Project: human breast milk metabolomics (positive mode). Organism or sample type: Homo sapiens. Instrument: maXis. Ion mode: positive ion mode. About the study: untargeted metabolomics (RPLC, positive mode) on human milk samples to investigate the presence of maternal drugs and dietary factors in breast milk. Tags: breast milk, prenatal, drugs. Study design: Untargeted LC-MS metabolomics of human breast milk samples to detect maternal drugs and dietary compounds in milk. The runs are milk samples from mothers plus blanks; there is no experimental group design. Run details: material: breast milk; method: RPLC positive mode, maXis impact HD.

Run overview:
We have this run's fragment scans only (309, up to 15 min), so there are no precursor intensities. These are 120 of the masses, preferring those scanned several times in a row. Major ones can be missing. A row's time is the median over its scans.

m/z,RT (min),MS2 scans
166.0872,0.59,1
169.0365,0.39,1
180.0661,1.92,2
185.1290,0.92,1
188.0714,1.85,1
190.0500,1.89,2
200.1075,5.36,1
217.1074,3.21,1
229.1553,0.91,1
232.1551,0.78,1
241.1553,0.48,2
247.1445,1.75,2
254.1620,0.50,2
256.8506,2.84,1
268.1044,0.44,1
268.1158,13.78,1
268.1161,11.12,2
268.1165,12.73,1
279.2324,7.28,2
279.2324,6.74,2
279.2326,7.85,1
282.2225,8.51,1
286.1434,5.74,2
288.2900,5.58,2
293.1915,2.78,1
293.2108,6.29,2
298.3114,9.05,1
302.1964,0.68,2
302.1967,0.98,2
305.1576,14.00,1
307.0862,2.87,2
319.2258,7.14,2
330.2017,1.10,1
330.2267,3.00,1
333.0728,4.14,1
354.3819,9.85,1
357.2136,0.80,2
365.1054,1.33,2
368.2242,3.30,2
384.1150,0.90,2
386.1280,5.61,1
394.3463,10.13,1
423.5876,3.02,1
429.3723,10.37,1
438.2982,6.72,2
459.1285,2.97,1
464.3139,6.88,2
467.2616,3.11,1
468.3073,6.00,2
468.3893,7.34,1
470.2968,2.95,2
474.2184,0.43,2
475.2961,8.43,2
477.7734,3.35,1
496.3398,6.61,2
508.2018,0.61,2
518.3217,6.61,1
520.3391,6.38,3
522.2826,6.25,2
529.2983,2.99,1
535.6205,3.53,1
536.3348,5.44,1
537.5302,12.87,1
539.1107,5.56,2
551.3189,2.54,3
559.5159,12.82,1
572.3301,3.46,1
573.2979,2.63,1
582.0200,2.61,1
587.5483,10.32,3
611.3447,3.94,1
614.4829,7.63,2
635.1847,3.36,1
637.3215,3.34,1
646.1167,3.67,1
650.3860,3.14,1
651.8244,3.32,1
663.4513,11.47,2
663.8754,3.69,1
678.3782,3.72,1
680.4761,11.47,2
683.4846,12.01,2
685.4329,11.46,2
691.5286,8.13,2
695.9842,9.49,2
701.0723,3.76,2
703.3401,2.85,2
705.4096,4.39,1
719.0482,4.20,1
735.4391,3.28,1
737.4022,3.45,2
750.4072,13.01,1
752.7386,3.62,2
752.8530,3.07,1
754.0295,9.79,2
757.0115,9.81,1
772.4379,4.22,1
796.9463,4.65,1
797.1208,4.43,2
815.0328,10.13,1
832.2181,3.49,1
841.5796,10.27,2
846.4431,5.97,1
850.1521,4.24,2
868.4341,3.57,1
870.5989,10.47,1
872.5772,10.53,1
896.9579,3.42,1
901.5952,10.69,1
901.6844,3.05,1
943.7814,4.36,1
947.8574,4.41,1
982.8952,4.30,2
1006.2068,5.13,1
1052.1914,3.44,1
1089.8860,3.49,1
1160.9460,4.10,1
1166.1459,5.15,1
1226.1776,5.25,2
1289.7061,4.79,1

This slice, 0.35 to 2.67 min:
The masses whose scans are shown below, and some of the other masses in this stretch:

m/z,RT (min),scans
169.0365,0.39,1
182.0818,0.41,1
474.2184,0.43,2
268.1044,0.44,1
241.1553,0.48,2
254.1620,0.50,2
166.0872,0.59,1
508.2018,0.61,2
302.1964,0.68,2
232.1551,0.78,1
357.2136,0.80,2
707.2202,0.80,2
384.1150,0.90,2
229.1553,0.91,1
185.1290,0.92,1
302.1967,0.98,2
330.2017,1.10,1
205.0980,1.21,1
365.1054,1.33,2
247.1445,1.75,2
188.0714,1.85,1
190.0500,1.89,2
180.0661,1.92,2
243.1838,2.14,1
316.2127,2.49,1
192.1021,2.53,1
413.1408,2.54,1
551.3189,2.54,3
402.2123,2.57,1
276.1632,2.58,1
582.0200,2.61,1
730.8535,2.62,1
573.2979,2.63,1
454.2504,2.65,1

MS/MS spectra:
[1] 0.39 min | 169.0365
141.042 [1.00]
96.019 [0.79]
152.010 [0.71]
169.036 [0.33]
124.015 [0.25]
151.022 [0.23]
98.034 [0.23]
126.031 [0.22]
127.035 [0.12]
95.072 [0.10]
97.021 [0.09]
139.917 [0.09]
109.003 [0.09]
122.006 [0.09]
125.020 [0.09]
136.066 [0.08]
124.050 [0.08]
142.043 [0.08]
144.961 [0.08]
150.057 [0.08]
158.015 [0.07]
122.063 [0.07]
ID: Likely Uric acid, O=c1[nH]c(=O)c2[nH]c(O)nc2[nH]1 (C5H4N4O3, [M+H]+). Confidence 0.82. Likely class: Imidazopyrimidines.
Peak formulas, by exact mass: 169.036 precursor | 141.042 C4H5N4O2+ loss of CO | 126.031 C4H4N3O2+ loss of HNCO | 124.015 C4H2N3O2+ loss of CH3NO | 109.003 C4HN2O2+ loss of CH4N2O | 98.034 C3H4N3O+ loss of C2HNO2 | 96.019 C3H2N3O+ loss of C2H3NO2
Candidates for C5H4N4O3 [M+H]+, with the chance of each: Uric acid, O=c1[nH]c(=O)c2[nH]c(O)nc2[nH]1: 0.82 | 2,4-dihydro-1H-pyrazolo[4,3-d]pyrimidine-3,5,7-trione, O=c1[nH]c(=O)c2[nH][nH]c(=O)c2[nH]1: 0.04 | none of these: 0.14

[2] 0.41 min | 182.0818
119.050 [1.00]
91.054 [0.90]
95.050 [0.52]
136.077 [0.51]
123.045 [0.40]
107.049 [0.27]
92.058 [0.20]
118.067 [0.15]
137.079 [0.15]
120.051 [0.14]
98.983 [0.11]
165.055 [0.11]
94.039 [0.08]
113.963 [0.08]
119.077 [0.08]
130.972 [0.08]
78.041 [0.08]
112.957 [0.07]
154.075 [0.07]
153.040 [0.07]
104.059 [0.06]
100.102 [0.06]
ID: Level 3: C9H11NO3 | [M+H]+ | Tyrosine or isomer | NC(Cc1ccc(O)cc1)C(=O)O. Belongs to Organic acids and derivatives > Carboxylic acids and derivatives.
Peak formulas, by exact mass: 165.055 C9H9O3+ loss of NH3 | 136.077 C8H10NO+ loss of CH2O2 | 123.045 C7H7O2+ loss of C2H5NO | 119.050 C8H7O+ loss of CH5NO2 | 118.067 C8H8N+ loss of CH2O2 + H2O | 107.049 C7H7O+ loss of C2H5NO2 | 95.050 C6H7O+ loss of C3H5NO2 | 91.054 C7H7+ loss of C2H5NO3

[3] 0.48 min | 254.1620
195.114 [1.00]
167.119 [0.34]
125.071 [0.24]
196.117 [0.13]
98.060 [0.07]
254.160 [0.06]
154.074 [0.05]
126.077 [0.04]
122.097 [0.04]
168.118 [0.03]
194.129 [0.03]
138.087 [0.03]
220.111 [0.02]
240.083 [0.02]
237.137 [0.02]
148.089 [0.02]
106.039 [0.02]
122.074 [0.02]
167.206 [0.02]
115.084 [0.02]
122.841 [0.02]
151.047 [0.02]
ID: Tentatively Verpacamide A, NC(N)=NCCCC1NC(=O)C2CCCN2C1=O or a related isomer (C11H19N5O2, [M+H]+). Confidence 0.66. Likely class: Carboxylic acids and derivatives.
Peak formulas, by exact mass: 254.160 precursor | 195.114 C10H15N2O2+ loss of CH5N3 | 167.119 C9H15N2O+ loss of C2H5N3O | 125.071 C6H9N2O+ | 98.060 C5H8NO+

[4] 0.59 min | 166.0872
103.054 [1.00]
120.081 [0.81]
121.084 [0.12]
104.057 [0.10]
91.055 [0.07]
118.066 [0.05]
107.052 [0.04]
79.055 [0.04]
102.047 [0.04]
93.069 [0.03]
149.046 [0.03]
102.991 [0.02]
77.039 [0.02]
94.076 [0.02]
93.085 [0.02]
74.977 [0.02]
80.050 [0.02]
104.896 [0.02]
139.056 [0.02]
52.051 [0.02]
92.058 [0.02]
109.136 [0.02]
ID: Level 2: Phenylalanine | C9H11NO2 | [M+H]+ | NC(Cc1ccccc1)C(=O)O. (Carboxylic acids and derivatives).
Peak formulas, by exact mass: 120.081 C8H10N+ phenylalanine immonium | 103.054 C8H7+ loss of CH5NO2 | 93.069 C7H9+ from *Cc1ccccc1 | 91.055 C7H7+ benzyl/tropylium | 79.055 C6H7+ from *c1ccccc1

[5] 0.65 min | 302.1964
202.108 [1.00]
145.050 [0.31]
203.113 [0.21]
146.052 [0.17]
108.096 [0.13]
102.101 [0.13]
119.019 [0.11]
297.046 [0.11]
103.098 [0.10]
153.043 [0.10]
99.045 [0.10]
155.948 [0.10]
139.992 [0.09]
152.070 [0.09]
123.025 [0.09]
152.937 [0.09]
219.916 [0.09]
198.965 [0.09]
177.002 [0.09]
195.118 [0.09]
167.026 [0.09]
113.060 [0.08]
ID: Best ion formula, uncertain: C15H28NO5+. A better scan would help confirm this. Confidence 0.78.
Peak formulas, by exact mass: 202.108 C9H16NO4+ | 152.070 C8H10NO2+ | 145.050 C6H9O4+ | 113.060 C6H9O2+ | 99.045 C5H7O2+
Candidates for C15H27NO5 [M+H]+, with the chance of each: CCON1C(C)(C)CC(OC(=O)CCC(=O)O)CC1(C)C: 0.15 | CC1(C)CC(OC(=O)CCC(=O)O)CC(C)(C)N1CCO: 0.11 | CC(O)N1C(C)(C)CC(OC(=O)CCC(=O)O)CC1(C)C: 0.05 | none of these: 0.69

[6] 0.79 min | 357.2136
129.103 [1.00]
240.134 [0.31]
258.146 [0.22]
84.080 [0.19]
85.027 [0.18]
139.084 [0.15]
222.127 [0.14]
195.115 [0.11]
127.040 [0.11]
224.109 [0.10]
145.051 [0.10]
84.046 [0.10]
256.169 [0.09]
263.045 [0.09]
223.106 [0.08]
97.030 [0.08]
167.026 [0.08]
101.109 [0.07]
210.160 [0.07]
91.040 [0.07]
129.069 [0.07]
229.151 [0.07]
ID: Best ion formula, uncertain: C16H29N4O5+. A better scan would help confirm this. Confidence 0.78.
Peak formulas, by exact mass: 258.146 C11H20N3O4+ loss of C5H9NO | 240.134 C11H18N3O3+ | 224.109 C15H14NO+ | 223.106 C6H15N4O5+ | 210.160 C11H20N3O+ | 195.115 C10H15N2O2+ | 129.103 C6H13N2O+ | 129.069 C10H9+ | 127.040 C6H7O3+ | 91.040 C3H7O3+ | 84.080 C5H10N+ | 84.046 C4H6NO+

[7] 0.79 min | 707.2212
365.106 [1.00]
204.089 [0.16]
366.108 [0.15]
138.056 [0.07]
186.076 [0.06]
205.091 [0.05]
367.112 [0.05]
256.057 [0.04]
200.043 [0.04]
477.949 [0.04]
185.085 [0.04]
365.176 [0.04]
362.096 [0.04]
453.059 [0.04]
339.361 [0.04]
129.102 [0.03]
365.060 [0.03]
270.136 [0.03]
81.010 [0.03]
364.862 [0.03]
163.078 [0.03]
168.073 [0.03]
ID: Best ion formula, uncertain: C24H44NaO22+. Confidence 0.80.

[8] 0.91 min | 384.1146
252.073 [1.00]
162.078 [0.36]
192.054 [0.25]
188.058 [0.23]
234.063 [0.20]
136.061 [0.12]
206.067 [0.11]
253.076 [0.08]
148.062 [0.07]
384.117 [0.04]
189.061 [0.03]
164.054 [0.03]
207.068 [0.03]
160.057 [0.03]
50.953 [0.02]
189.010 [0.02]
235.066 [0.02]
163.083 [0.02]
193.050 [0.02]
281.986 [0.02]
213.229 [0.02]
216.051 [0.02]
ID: [M+H]+, C14H17N5O8, O=C(O)CC(Nc1ncnc2c1ncn2C1OC(CO)C(O)C1O)C(=O)O, S-N6-succinyladenosine [level 2] Stereochemistry is not determined. (Purine nucleosides).
Peak formulas, by exact mass: 384.117 precursor | 252.073 C9H10N5O4+ from *n1cnc2c(NC(CC(=O)O)C(=O)O)ncnc21

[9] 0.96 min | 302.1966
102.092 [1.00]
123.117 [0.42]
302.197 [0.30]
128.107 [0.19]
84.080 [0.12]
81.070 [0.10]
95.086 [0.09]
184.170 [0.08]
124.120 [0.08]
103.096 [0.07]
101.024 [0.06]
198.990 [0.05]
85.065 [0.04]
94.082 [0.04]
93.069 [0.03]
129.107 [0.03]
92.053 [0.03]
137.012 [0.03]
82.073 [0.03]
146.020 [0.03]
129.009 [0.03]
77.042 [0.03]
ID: Tentatively CC1(C)CC(OC(=O)CCC(=O)O)CC(C)(C)N1CCO (C15H27NO5, [M+H]+). Confidence 0.62.
Peak formulas, by exact mass: 302.197 precursor | 184.170 C11H22NO+ | 128.107 C7H14NO+ | 123.117 C9H15+ | 102.092 C5H12NO+ | 101.024 C4H5O3+ | 95.086 C7H11+ | 85.065 C5H9O+ | 84.080 C5H10N+ | 81.070 C6H9+
Candidates for C15H27NO5 [M+H]+, with the chance of each: CC1(C)CC(OC(=O)CCC(=O)O)CC(C)(C)N1CCO: 0.62 | CC1(C)CC(O)CC(C)(C)N1CCOC(=O)CCC(=O)O: 0.05 | CCON1C(C)(C)CC(OC(=O)CCC(=O)O)CC1(C)C: 0.04 | CC(O)N1C(C)(C)CC(OC(=O)CCC(=O)O)CC1(C)C: 0.03 | none of these: 0.26

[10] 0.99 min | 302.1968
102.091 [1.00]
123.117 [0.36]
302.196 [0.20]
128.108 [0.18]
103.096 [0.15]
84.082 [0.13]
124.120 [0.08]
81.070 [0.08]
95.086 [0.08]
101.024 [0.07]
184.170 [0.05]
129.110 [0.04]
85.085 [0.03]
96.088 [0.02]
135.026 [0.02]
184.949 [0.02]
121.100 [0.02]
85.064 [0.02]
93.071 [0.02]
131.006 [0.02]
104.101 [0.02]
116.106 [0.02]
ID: Tentatively CC1(C)CC(OC(=O)CCC(=O)O)CC(C)(C)N1CCO (C15H27NO5, [M+H]+). Confidence 0.63.
Peak formulas, by exact mass: 302.196 precursor | 184.170 C11H22NO+ | 128.108 C7H14NO+ | 123.117 C9H15+ | 102.091 C5H12NO+ | 101.024 C4H5O3+ | 95.086 C7H11+ | 84.082 C5H10N+ | 81.070 C6H9+
Candidates for C15H27NO5 [M+H]+, with the chance of each: CC1(C)CC(OC(=O)CCC(=O)O)CC(C)(C)N1CCO: 0.63 | CC1(C)CC(O)CC(C)(C)N1CCOC(=O)CCC(=O)O: 0.05 | CCON1C(C)(C)CC(OC(=O)CCC(=O)O)CC1(C)C: 0.04 | CC(O)N1C(C)(C)CC(OC(=O)CCC(=O)O)CC1(C)C: 0.03 | none of these: 0.25

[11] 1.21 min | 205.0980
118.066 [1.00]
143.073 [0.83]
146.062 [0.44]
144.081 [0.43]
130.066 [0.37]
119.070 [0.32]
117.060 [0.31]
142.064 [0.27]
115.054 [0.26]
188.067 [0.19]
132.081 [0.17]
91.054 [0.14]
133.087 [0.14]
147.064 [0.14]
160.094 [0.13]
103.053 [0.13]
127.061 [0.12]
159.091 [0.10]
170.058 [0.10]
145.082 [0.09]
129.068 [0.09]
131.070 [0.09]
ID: [M+H]+ of C11H12N2O2. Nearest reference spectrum Tryptophan, C(N)(Cc1c[nH]c2ccccc12)C(=O)O; the fit is partial, so an isomer is as likely. Compound class: Organoheterocyclic compounds / Indoles and derivatives.
Peak formulas, by exact mass: 159.091 C10H11N2+ loss of CH2O2 | 146.062 C9H8NO+ loss of C2H5NO | 144.081 C10H10N+ loss of CH3NO2 | 142.064 C10H8N+ loss of CH5NO2 | 132.081 C9H10N+ loss of C2H3NO2 | 130.066 C9H8N+ loss of C2H5NO2 | 118.066 C8H8N+ loss of C3H5NO2 | 115.054 C9H7+ loss of C2H6N2O2 | 91.054 C7H7+

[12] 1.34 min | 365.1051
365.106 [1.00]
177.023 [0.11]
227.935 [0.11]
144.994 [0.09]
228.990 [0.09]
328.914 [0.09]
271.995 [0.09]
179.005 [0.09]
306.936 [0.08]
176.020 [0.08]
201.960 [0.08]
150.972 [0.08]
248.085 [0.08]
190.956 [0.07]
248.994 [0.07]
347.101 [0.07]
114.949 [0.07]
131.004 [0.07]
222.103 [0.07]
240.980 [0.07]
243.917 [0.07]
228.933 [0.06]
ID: Best ion formula, uncertain: C12H22NaO11+. A better scan would help confirm this.

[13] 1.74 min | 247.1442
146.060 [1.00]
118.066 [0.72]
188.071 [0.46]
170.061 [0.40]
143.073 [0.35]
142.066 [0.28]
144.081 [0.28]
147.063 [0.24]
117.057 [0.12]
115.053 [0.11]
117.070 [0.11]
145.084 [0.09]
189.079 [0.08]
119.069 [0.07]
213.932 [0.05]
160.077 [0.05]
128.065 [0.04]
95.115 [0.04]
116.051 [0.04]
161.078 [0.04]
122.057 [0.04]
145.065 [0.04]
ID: Composition C14H19N2O2+; not identified further. Confidence 1.00. Likely class: Carboxylic acids and derivatives.
Peak formulas, by exact mass: 188.071 C11H10NO2+ loss of C3H9N | 170.061 C11H8NO+ | 160.077 C10H10NO+ loss of C4H9NO | 146.060 C9H8NO+ | 144.081 C10H10N+ | 142.066 C10H8N+ | 118.066 C8H8N+ | 117.070 C9H9+ | 115.053 C9H7+

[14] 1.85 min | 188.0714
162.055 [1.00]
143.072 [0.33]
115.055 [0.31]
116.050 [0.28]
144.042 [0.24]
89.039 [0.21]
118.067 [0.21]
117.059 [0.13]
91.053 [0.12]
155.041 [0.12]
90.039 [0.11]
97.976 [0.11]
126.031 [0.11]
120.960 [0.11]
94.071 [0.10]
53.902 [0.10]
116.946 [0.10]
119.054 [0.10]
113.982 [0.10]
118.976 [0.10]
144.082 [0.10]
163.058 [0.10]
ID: Composition C11H10NO2+; not identified further. A better scan would help confirm this. Confidence 0.96.
Peak formulas, by exact mass: 162.055 C9H8NO2+ loss of C2H2 | 144.082 C10H10N+ loss of CO2 | 118.067 C8H8N+ loss of C3H2O2 | 116.050 C8H6N+ loss of C3H4O2 | 115.055 C9H7+ loss of C2H3NO2 | 91.053 C7H7+ loss of C4H3NO2 | 89.039 C7H5+ loss of C4H5NO2

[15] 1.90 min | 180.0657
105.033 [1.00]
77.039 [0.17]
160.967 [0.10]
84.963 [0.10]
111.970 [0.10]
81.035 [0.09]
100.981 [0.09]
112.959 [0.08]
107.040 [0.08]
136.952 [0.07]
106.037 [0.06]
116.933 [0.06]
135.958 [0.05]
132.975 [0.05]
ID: Composition C9H10NO3+; not identified further. Confidence 0.98. Likely class: Benzene and substituted derivatives. A better scan would help confirm this.
Peak formulas, by exact mass: 105.033 C7H5O+ loss of C2H5NO2 | 81.035 C5H5O+ loss of C4H5NO2 | 77.039 C6H5+

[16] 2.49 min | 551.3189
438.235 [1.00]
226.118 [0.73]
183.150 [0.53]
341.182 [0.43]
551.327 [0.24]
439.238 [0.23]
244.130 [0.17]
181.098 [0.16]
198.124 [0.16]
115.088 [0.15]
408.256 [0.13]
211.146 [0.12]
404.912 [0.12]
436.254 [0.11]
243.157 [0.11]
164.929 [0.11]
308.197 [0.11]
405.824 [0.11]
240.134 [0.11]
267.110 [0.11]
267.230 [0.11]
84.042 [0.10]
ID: Ion C26H43N6O7+, likely [M+H]+ of C26H42N6O7; structure open. Confidence 0.92. Likely class: Polypeptides. A better scan would help confirm this.
Peak formulas, by exact mass: 436.254 C21H34N5O5+ | 308.197 C16H26N3O3+ | 267.110 C11H15N4O4+ | 244.130 C10H18N3O4+ | 243.157 C9H19N6O2+ | 240.134 C11H18N3O3+ | 211.146 C11H19N2O2+ | 198.124 C9H16N3O2+ | 183.150 C10H19N2O+ | 181.098 C9H13N2O2+ | 115.088 C5H11N2O+
Candidates for C26H42N6O7 [M+H]+, with the chance of each: CCC(C)C(N)C(=O)N1CCCC1C(=O)N1CCCC1C(=O)NC(CCC(N)=O)C(=O)N1CCCC1C(=O)O (in silico): 0.07 | CC(C)CC(N)C(=O)N1CCCC1C(=O)N1CCCC1C(=O)NC(CCC(N)=O)C(=O)N1CCCC1C(=O)O (in silico): 0.03 | none of these: 0.90

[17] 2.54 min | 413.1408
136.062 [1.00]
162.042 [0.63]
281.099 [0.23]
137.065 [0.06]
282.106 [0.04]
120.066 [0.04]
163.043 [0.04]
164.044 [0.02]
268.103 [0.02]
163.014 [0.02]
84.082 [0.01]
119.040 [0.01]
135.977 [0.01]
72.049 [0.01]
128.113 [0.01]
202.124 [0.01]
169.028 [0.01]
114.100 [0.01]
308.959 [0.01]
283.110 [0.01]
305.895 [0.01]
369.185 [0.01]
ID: N6-Threonylcarbamoyladenosine, C15H20N6O8, [M+H]+, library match (level 2). SMILES CC(O)C(NC(=O)Nc1ncnc2c1ncn2C1OC(CO)C(O)C1O)C(=O)O No standard was run, so an isomer is possible. (Purine nucleosides).
Peak formulas, by exact mass: 282.106 C7H16N5O7+ | 162.042 C6H4N5O+ | 120.066 C4H10NO3+ from *NC(C(=O)O)C(C)O

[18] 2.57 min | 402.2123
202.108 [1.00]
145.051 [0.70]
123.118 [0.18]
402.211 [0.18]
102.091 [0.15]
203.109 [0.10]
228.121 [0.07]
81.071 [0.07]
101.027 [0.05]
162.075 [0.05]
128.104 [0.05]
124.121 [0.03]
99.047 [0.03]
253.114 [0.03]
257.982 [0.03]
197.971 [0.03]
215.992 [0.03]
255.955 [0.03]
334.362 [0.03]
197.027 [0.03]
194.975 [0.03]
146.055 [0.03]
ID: Ion C19H32NO8+, likely [M+H]+ of C19H31NO8; structure open. Confidence 0.95. Likely class: Carboxylic acids and derivatives.
Peak formulas, by exact mass: 402.211 precursor | 202.108 C9H16NO4+ | 162.075 C6H12NO4+ | 145.051 C6H9O4+ | 123.118 C9H15+ | 102.091 C5H12NO+ | 81.071 C6H9+
Candidates for C19H31NO8 [M+H]+, with the chance of each: CC1(C)CC(OC(=O)CCC(=O)O)CC(C)(C)N1CCOC(=O)CCC(=O)O (in silico): 0.22 | none of these: 0.78

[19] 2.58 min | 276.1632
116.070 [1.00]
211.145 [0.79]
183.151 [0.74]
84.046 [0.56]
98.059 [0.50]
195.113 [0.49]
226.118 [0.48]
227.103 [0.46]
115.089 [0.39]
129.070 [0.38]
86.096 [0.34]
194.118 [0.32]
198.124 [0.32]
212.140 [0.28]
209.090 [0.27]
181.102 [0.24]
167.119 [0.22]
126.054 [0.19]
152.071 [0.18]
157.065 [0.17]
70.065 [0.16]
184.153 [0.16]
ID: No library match. No formula scored well. By mass alone: 116.070 C5H10NO2+, 86.096 C5H12N+, 84.046 C4H6NO+, 70.065 C4H8N+. Possible markers: 86.096 (leucine or isoleucine immonium), 84.046 (glutamate or glutamine fragment), 70.065 (proline immonium).

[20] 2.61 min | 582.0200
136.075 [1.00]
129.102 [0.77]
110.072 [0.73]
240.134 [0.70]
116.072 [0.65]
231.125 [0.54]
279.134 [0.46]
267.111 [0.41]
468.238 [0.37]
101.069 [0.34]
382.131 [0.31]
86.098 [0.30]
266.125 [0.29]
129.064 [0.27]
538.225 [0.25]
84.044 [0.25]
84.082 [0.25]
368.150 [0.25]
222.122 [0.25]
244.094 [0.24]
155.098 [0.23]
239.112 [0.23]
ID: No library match. No formula scored well. By mass alone: 116.072 C5H10NO2+, 86.098 C5H12N+, 84.082 C5H10N+. Possible markers: 86.098 (leucine or isoleucine immonium), 84.082 (lysine or pipecolate immonium).

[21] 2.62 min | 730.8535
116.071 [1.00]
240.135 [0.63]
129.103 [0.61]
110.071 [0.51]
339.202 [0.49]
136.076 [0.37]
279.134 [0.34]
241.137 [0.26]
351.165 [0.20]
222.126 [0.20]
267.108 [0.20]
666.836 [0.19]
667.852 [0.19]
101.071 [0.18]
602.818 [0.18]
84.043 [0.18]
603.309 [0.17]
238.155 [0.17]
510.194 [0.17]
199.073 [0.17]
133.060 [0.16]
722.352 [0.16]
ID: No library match. No formula scored well. Mass differences fit CH2O2 + H2O to 666.836. By mass alone: 116.071 C5H10NO2+, 101.071 C4H9N2O+.

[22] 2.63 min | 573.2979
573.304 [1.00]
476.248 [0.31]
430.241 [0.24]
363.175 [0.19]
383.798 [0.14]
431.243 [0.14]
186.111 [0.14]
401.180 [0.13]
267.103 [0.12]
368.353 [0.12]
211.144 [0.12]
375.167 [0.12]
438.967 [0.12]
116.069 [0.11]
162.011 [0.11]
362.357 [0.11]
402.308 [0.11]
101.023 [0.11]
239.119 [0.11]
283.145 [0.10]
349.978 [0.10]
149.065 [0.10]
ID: Ion C26H42N6NaO7+, likely [M+Na]+ of C26H42N6O7; structure open. This ion alone may not settle the call. Confidence 0.73.
Peak formulas, by exact mass: 573.304 precursor | 239.119 C15H15N2O+ | 186.111 C7H17NNaO3+ | 101.023 C4H5O3+

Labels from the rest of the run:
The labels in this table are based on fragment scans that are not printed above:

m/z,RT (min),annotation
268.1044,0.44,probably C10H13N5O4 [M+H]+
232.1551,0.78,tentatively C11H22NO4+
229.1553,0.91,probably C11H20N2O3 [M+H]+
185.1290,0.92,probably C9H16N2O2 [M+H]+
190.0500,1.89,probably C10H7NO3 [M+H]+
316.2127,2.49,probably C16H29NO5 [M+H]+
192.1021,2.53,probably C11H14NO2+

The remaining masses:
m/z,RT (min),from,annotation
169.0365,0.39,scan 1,"likely Uric acid, C5H4N4O3 [M+H]+"
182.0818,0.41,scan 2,"tentatively Tyrosine or an isomer, C9H11NO3 [M+H]+"
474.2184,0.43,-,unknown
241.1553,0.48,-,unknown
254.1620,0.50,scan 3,"tentatively Verpacamide A or an isomer, C11H19N5O2 [M+H]+"
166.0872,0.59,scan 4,"putatively Phenylalanine, C9H11NO2 [M+H]+"
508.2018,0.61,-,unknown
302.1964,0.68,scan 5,tentatively C15H28NO5+
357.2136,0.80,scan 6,tentatively C16H29N4O5+
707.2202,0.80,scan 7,tentatively C24H44NaO22+
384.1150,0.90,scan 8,"putatively S-N6-succinyladenosine, C14H17N5O8 [M+H]+"
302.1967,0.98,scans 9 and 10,"tentatively CC1(C)CC(OC(=O)CCC(=O)O)CC(C)(C)N1CCO, C15H27NO5 [M+H]+, usually a lab contaminant"
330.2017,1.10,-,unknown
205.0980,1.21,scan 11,"tentatively Tryptophan or an isomer, C11H12N2O2 [M+H]+"
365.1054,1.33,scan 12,tentatively C12H22NaO11+
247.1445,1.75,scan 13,C14H19N2O2+
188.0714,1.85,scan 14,probably C11H10NO2+
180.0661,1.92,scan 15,probably C9H10NO3+
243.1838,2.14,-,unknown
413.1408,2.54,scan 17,"putatively N6-Threonylcarbamoyladenosine, C15H20N6O8 [M+H]+"
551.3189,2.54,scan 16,probably C26H42N6O7 [M+H]+
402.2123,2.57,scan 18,probably C19H31NO8 [M+H]+
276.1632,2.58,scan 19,unknown
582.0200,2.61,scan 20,unknown
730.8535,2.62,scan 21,unknown
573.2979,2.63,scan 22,probably C26H42N6O7 [M+Na]+
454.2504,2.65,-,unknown